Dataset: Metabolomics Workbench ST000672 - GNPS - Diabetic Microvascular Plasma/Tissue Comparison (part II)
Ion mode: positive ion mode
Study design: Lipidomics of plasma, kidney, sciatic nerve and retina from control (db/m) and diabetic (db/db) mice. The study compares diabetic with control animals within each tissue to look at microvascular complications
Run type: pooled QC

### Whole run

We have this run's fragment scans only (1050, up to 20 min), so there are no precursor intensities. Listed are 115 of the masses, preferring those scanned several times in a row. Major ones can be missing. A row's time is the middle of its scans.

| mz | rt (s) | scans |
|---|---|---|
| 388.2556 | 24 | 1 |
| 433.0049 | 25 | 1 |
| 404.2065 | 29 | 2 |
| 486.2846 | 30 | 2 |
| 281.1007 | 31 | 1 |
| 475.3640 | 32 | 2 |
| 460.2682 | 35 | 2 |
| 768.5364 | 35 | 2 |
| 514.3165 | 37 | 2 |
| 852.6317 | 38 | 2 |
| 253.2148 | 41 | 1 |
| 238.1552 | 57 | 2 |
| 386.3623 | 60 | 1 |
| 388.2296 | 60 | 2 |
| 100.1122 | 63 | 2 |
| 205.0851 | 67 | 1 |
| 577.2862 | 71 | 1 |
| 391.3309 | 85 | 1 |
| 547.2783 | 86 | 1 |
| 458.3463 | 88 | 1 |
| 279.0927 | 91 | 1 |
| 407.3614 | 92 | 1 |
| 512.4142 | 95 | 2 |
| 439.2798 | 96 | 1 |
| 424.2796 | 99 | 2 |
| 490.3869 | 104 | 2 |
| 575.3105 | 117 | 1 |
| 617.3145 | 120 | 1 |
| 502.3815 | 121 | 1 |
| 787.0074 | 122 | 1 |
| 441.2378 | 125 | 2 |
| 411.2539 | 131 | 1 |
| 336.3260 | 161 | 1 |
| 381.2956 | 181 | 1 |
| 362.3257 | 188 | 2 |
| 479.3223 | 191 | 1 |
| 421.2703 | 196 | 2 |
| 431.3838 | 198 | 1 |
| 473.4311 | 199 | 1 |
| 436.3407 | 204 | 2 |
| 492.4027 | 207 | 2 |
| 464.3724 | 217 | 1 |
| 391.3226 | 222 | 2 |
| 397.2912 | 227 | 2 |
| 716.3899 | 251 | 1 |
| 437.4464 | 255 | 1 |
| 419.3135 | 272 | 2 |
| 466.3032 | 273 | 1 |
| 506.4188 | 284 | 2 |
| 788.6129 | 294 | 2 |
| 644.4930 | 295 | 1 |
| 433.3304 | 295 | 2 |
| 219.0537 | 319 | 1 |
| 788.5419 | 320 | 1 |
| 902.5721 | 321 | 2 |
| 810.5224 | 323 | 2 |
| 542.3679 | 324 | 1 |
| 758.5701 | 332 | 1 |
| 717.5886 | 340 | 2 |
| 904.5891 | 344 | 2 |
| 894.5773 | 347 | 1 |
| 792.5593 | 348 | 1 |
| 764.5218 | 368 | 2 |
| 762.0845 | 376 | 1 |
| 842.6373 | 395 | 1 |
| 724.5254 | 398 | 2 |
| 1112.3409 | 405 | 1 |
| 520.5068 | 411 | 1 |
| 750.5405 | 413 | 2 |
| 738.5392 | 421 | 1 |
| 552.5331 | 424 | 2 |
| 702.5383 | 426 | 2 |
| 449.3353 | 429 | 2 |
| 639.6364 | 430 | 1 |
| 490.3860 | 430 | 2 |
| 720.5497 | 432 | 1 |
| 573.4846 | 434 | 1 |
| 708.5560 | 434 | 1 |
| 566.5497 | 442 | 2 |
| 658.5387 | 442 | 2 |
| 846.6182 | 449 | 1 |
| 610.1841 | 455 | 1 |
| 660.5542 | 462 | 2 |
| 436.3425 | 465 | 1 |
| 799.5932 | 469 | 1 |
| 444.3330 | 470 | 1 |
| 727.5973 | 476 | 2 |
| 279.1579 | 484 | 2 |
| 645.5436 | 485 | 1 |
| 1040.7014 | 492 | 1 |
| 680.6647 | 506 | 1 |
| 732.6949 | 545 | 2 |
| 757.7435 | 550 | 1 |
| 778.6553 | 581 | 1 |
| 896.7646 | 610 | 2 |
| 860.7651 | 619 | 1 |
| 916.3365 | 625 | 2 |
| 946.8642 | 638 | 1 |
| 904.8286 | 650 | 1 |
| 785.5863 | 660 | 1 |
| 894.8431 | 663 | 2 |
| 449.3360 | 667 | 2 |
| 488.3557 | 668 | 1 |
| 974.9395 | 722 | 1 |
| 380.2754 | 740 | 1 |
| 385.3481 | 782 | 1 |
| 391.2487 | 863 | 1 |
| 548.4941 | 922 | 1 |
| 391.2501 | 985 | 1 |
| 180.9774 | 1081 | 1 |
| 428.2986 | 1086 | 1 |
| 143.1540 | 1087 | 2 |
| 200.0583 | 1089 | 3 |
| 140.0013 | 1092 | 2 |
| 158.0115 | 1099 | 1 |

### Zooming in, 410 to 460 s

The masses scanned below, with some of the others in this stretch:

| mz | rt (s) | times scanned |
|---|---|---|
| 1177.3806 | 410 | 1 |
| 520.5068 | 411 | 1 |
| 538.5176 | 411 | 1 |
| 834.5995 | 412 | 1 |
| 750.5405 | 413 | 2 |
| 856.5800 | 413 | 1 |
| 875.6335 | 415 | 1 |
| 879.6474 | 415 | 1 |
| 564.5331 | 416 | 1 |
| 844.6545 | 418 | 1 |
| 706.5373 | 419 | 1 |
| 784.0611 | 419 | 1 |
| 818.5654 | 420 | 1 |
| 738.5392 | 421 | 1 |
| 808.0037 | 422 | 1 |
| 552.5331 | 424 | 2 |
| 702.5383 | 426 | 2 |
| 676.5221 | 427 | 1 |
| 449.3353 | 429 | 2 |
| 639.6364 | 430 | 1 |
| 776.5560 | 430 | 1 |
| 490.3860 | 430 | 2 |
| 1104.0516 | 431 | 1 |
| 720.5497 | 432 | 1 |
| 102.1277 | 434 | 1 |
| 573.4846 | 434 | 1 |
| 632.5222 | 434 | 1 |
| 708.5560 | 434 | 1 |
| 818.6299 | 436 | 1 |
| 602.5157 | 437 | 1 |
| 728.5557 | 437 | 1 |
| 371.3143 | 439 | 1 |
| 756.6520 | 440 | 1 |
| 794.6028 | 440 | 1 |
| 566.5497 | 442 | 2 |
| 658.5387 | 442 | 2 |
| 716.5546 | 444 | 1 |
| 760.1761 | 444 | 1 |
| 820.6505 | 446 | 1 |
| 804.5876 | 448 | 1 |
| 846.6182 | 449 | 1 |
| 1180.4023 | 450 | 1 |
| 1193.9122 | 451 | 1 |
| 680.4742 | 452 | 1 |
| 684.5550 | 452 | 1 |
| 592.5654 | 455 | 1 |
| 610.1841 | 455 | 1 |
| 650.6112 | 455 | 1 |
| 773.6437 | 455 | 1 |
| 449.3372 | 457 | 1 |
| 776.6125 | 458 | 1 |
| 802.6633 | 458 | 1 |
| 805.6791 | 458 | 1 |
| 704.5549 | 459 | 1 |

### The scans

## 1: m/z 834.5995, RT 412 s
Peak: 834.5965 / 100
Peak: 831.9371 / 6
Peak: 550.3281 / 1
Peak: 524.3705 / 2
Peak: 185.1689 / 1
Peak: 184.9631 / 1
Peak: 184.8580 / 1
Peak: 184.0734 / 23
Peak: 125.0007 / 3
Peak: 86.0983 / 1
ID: [M+H]+ of PC 40:6, C48H84NO8P (rule-based lipid annotation).
Peak assignments:
  m/z 834.5965 precursor
  m/z 550.3281 C30H49NO6P+
  m/z 184.0734 C5H15NO4P+
  m/z 125.0007 C2H6O4P+

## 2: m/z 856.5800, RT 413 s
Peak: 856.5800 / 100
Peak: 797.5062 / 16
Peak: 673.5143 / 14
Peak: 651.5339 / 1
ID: Comes out with scan 1, and the two masses fit one molecule, C48H84NO8P, as [M+H]+ there and [M+Na]+ here. The ion is then C48H84NNaO8P+.
Peak assignments:
  m/z 856.5800 precursor
  m/z 797.5062 C45H75NaO8P+

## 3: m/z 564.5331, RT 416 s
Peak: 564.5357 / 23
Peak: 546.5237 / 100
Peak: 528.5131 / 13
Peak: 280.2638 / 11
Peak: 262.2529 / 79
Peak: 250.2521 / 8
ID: A weak lead: Cer 36:2;O2, C36H69NO3, [M+H]+. (p = 0.58).
Peak assignments:
  m/z 564.5357 precursor
  m/z 546.5237 C36H68NO2+
  m/z 528.5131 C36H66NO+
  m/z 280.2638 C18H34NO+
  m/z 262.2529 C18H32N+
  m/z 250.2521 C17H32N+

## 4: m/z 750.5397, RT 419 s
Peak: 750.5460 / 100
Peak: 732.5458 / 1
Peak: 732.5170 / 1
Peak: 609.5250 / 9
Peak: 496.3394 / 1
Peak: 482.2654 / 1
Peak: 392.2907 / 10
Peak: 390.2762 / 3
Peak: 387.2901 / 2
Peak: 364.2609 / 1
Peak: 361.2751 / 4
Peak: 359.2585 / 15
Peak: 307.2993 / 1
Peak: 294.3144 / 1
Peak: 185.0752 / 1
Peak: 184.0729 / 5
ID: Ion formula C43H77NO7P+; adduct and structure open. (p = 1.00). Likely class: Glycerophospholipids.
Peak assignments:
  m/z 750.5460 precursor
  m/z 609.5250 C41H69O3+
  m/z 496.3394 C24H51NO7P+
  m/z 482.2654 C25H41NO6P+
  m/z 392.2907 C20H43NO4P+
  m/z 387.2901 C25H39O3+
  m/z 361.2751 C23H37O3+
  m/z 359.2585 C23H35O3+
  m/z 307.2993 C21H39O+
  m/z 294.3144 C20H40N+
  m/z 184.0729 C5H15NO4P+

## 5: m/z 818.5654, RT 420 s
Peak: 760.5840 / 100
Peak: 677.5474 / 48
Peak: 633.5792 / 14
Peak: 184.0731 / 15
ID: Best ion formula, uncertain: C47H81NO8P+.

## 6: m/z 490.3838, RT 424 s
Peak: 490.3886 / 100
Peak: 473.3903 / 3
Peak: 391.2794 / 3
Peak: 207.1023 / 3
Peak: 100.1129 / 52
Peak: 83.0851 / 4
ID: Best ion formula, uncertain: C30H52NO4+. A better scan would help confirm this. (p = 0.70).
Peak assignments:
  m/z 490.3886 precursor
  m/z 207.1023 C12H15O3+
  m/z 100.1129 C6H14N+
  m/z 83.0851 C6H11+

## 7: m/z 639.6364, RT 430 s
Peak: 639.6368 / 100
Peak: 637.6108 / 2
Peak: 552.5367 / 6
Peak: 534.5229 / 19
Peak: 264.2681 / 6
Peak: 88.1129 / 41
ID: Small ions: 88.1129 C5H14N+. Formula candidates: C40H83N2O3+ 0.32.

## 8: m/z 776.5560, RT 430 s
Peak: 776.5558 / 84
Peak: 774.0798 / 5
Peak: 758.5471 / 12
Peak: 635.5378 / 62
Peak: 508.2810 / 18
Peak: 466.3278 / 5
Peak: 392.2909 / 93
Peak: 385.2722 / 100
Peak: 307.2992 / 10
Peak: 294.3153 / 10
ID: A weak lead: PE O-40:7, C45H78NO7P, [M+H]+. (p = 0.51).
Peak assignments:
  m/z 776.5558 precursor
  m/z 758.5471 C45H77NO6P+
  m/z 508.2810 C27H43NO6P+
  m/z 392.2909 C20H43NO4P+
  m/z 307.2992 C21H39O+
  m/z 294.3153 C20H40N+

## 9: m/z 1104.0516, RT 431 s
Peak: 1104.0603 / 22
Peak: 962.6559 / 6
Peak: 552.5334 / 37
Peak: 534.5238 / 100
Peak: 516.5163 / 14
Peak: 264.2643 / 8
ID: Best ion formula, uncertain: C70H139N2O6+. Much of the strong signal is not assigned to this ion.

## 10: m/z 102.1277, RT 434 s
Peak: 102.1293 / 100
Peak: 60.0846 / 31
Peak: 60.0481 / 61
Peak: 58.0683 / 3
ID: Best ion formula, uncertain: C6H16N+.

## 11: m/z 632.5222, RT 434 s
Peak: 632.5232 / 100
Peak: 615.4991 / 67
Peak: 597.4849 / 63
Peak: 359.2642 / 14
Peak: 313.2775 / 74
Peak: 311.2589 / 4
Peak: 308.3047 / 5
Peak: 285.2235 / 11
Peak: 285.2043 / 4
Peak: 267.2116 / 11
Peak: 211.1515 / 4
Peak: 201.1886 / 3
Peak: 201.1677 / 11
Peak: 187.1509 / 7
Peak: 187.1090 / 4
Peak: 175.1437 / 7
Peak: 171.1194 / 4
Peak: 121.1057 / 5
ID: Ion formula C39H70NO5+; adduct and structure open. (p = 0.99). Likely class: Glycerolipids.
Peak assignments:
  m/z 632.5232 precursor
  m/z 615.4991 C39H67O5+
  m/z 597.4849 C39H65O4+
  m/z 311.2589 C19H35O3+
  m/z 285.2235 C20H29O+
  m/z 285.2043 C16H29O4+
  m/z 267.2116 C20H27+

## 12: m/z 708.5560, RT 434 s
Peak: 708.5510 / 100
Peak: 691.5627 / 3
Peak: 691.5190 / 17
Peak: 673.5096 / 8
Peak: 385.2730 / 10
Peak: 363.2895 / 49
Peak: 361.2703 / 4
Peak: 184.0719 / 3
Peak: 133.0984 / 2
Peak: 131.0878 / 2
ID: Likely formula C45H70O5 ([M+NH4]+, ion C45H74NO5+). (p = 0.89). Likely class: Glycerolipids.
Peak assignments:
  m/z 708.5510 precursor
  m/z 385.2730 C25H37O3+
  m/z 363.2895 C23H39O3+

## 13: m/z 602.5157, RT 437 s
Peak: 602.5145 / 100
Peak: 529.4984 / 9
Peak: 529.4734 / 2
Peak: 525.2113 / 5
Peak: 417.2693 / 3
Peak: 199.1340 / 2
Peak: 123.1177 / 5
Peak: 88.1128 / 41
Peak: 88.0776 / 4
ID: Small ions: 123.1177 C9H15+, 88.1128 C5H14N+. Formula candidates: C38H68NO4+ 0.15.

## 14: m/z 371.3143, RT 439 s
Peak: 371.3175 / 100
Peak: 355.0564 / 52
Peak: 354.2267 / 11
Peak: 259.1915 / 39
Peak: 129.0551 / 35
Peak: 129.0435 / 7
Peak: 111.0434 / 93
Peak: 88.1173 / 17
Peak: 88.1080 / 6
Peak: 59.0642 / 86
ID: Tentatively Di(2-ethylhexyl) adipate, CCCCC(CC)COC(=O)CCCCC(=O)OCC(CC)CCCC (C22H42O4, [M+H]+). (p = 0.58). Likely class: Fatty Acyls.
Peak assignments:
  m/z 371.3175 precursor
  m/z 259.1915 C14H27O4+
  m/z 129.0551 C6H9O3+
  m/z 111.0434 C6H7O2+
Chance of each structure for C22H42O4 [M+H]+:
  Di(2-ethylhexyl) adipate, CCCCC(CC)COC(=O)CCCCC(=O)OCC(CC)CCCC (0.58)
  Dioctyl adipate, CCCCCCCCOC(=O)CCCCC(=O)OCCCCCCCC (0.11)
  6-hexadecoxy-6-oxohexanoic acid, CCCCCCCCCCCCCCCCOC(=O)CCCCC(=O)O (0.04)
  none of these (0.27)

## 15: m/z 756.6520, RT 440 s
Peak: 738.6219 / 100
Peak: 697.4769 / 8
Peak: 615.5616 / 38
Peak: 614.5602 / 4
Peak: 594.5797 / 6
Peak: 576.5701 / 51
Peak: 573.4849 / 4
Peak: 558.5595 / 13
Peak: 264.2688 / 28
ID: Formula candidates: C48H86NO5+ 0.16.

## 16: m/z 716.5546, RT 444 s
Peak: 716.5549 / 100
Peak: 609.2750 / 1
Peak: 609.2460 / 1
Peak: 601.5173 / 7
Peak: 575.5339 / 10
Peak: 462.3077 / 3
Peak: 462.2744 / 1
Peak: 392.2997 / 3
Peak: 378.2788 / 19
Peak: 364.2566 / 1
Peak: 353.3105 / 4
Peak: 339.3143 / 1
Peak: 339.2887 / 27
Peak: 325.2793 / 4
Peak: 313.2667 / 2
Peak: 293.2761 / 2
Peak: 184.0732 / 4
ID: Ion formula C40H79NO7P+; adduct and structure open. (p = 1.00). Likely class: Glycerophospholipids.
Peak assignments:
  m/z 716.5549 precursor
  m/z 601.5173 C39H69O4+
  m/z 339.2887 C21H39O3+
  m/z 184.0732 C5H15NO4P+

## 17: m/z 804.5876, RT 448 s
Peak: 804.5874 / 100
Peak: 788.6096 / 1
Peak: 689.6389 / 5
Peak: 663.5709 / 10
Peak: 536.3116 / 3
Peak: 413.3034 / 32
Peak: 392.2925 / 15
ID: A weak lead: PE O-42:7, C47H82NO7P, [M+H]+. (p = 0.63).
Peak assignments:
  m/z 804.5874 precursor
  m/z 663.5709 C45H75O3+
  m/z 536.3116 C29H47NO6P+

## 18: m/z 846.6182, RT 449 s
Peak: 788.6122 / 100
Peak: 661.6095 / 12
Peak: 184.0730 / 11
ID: Probably PS 40:1, C46H88NO10P, as [M+H]+. (p = 0.82).
Peak assignments:
  m/z 788.6122 C44H87NO8P+
  m/z 184.0730 C5H15NO4P+

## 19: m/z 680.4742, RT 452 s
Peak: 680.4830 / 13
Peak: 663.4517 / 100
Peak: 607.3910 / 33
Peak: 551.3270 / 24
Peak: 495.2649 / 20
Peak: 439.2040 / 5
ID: [M+NH4]+ of C42H63O4P; probably Tris(2,4-di-tert-butylphenyl)phosphate, CC(C)(C)c1ccc(OP(=O)(Oc2ccc(C(C)(C)C)cc2C(C)(C)C)Oc2ccc(C(C)(C)C)cc2C(C)(C)C)c(C(C)(C)C)c1 or a near isomer. (p = 0.78). Likely class: Organic phosphoric acids and derivatives.
Peak assignments:
  m/z 680.4830 precursor
  m/z 663.4517 C42H64O4P+
  m/z 607.3910 C38H56O4P+
  m/z 551.3270 C34H48O4P+
  m/z 495.2649 C30H40O4P+
  m/z 439.2040 C26H32O4P+
Chance of each structure for C42H63O4P [M+NH4]+:
  Tris(2,4-di-tert-butylphenyl)phosphate, CC(C)(C)c1ccc(OP(=O)(Oc2ccc(C(C)(C)C)cc2C(C)(C)C)Oc2ccc(C(C)(C)C)cc2C(C)(C)C)c(C(C)(C)C)c1 (0.36)
  tris(3,5-ditert-butylphenyl) phosphate, CC(C)(C)c1cc(OP(=O)(Oc2cc(C(C)(C)C)cc(C(C)(C)C)c2)Oc2cc(C(C)(C)C)cc(C(C)(C)C)c2)cc(C(C)(C)C)c1 (0.04)
  none of these (0.60)

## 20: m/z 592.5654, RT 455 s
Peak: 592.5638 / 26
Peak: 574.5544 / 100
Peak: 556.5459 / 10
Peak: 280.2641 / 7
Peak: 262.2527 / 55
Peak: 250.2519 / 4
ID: A weak lead: Cer 38:2;O2, C38H73NO3, [M+H]+. (p = 0.59).
Peak assignments:
  m/z 592.5638 precursor
  m/z 574.5544 C38H72NO2+
  m/z 556.5459 C38H70NO+
  m/z 280.2641 C18H34NO+
  m/z 262.2527 C18H32N+
  m/z 250.2519 C17H32N+

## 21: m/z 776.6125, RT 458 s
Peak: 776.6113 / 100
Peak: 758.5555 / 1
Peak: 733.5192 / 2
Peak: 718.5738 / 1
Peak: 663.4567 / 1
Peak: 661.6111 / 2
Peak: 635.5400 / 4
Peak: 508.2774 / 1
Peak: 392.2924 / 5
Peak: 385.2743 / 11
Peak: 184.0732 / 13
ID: Fragments are those of a phosphatidylcholine. Mass fits PC 35:0, C43H86NO8P, as [M+H]+.
Peak assignments:
  m/z 776.6113 precursor
  m/z 718.5738 C40H81NO7P+
  m/z 635.5400 C36H76O6P+
  m/z 184.0732 C5H15NO4P+

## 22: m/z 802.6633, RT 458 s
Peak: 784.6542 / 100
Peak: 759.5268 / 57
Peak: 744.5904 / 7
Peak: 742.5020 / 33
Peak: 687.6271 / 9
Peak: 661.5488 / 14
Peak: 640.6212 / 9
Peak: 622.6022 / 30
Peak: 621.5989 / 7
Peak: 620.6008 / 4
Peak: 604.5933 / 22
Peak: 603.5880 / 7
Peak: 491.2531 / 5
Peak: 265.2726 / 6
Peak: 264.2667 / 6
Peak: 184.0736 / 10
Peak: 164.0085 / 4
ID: Best ion formula, uncertain: C46H90NO9+. The selected precursor is its M+2 isotope peak.

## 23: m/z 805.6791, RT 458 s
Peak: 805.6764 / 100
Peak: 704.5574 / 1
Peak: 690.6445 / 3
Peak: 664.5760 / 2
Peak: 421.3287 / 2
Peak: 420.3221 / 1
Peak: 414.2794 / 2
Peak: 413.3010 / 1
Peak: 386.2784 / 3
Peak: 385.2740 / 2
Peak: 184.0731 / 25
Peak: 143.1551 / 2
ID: Best ion formula, uncertain: C45H94N2O7P+. (p = 0.71).
Peak assignments:
  m/z 805.6764 precursor
  m/z 704.5574 C39H79NO7P+
  m/z 690.6445 C44H84NO4+
  m/z 420.3221 C22H47NO4P+
  m/z 184.0731 C5H15NO4P+
  m/z 143.1551 C8H19N2+

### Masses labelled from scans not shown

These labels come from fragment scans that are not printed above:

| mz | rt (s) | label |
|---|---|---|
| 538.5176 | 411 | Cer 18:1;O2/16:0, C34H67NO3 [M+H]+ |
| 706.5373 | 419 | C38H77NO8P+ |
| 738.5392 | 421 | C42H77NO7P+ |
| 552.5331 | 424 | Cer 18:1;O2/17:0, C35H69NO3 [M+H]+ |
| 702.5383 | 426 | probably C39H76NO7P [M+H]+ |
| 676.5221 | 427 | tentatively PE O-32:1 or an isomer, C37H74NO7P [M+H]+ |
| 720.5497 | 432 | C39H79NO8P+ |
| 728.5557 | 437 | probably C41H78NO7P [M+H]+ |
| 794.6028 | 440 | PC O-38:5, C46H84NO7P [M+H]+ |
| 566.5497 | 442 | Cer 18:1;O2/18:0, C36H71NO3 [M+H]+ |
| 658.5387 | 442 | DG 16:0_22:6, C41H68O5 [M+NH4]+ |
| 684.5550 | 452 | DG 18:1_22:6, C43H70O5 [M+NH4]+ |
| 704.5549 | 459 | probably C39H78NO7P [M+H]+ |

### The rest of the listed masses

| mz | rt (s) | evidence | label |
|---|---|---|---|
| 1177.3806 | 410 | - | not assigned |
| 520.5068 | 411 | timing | probably [M+H-H2O]+ of the molecule that gives 538.5176 (Cer 18:1;O2/16:0) |
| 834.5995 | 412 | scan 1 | PC 40:6, C48H84NO8P [M+H]+ |
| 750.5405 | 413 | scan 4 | C43H77NO7P+ |
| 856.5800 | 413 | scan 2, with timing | probably [M+Na]+ of the molecule that gives 834.5995 (PC 40:6) |
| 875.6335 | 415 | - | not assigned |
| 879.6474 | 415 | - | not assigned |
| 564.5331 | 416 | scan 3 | tentatively Cer 36:2;O2, C36H69NO3 [M+H]+ |
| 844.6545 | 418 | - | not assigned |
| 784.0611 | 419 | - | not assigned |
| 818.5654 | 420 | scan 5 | tentatively C47H81NO8P+ |
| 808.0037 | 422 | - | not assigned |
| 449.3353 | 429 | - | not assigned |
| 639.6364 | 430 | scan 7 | not assigned |
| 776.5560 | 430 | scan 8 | tentatively PE O-40:7, C45H78NO7P [M+H]+ |
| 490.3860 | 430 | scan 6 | tentatively C30H52NO4+ |
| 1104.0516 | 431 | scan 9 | tentatively C70H139N2O6+ (the spectrum may be mixed) |
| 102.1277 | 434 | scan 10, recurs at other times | tentatively C6H16N+ (perhaps background, or a peak's tail) |
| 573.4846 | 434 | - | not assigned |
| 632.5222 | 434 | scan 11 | C39H70NO5+ |
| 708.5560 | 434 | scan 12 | probably C45H70O5 [M+NH4]+ |
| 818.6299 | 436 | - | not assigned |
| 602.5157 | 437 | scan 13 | not assigned |
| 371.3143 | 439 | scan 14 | tentatively Di(2-ethylhexyl) adipate, C22H42O4 [M+H]+, usually a lab contaminant |
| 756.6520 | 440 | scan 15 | not assigned |
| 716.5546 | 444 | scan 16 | C40H79NO7P+ |
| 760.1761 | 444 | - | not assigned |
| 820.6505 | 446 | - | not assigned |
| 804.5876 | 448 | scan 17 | tentatively PE O-42:7, C47H82NO7P [M+H]+ |
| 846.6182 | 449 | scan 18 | likely PS 40:1, C46H88NO10P [M+H]+ |
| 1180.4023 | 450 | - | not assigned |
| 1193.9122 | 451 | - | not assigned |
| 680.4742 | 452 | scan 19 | likely Tris(2,4-di-tert-butylphenyl)phosphate or an isomer, C42H63O4P [M+NH4]+, usually a lab contaminant |
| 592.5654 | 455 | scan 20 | tentatively Cer 38:2;O2, C38H73NO3 [M+H]+ |
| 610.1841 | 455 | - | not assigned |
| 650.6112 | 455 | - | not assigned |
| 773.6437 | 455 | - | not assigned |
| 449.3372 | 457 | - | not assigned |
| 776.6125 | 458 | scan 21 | PC 35:0, C43H86NO8P [M+H]+ |
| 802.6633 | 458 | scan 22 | perhaps an isotope peak of C46H90NO9+ |
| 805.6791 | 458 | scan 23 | tentatively C45H94N2O7P+ |

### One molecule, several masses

- At 411 s, 2 masses probably come from one molecule, Cer 18:1;O2/16:0 (C34H67NO3): 538.5176 [M+H]+ and 520.5068 [M+H-H2O]+.
- At 412 s, 2 masses probably come from one molecule, PC 40:6 (C48H84NO8P): 834.5995 [M+H]+ and 856.5800 [M+Na]+.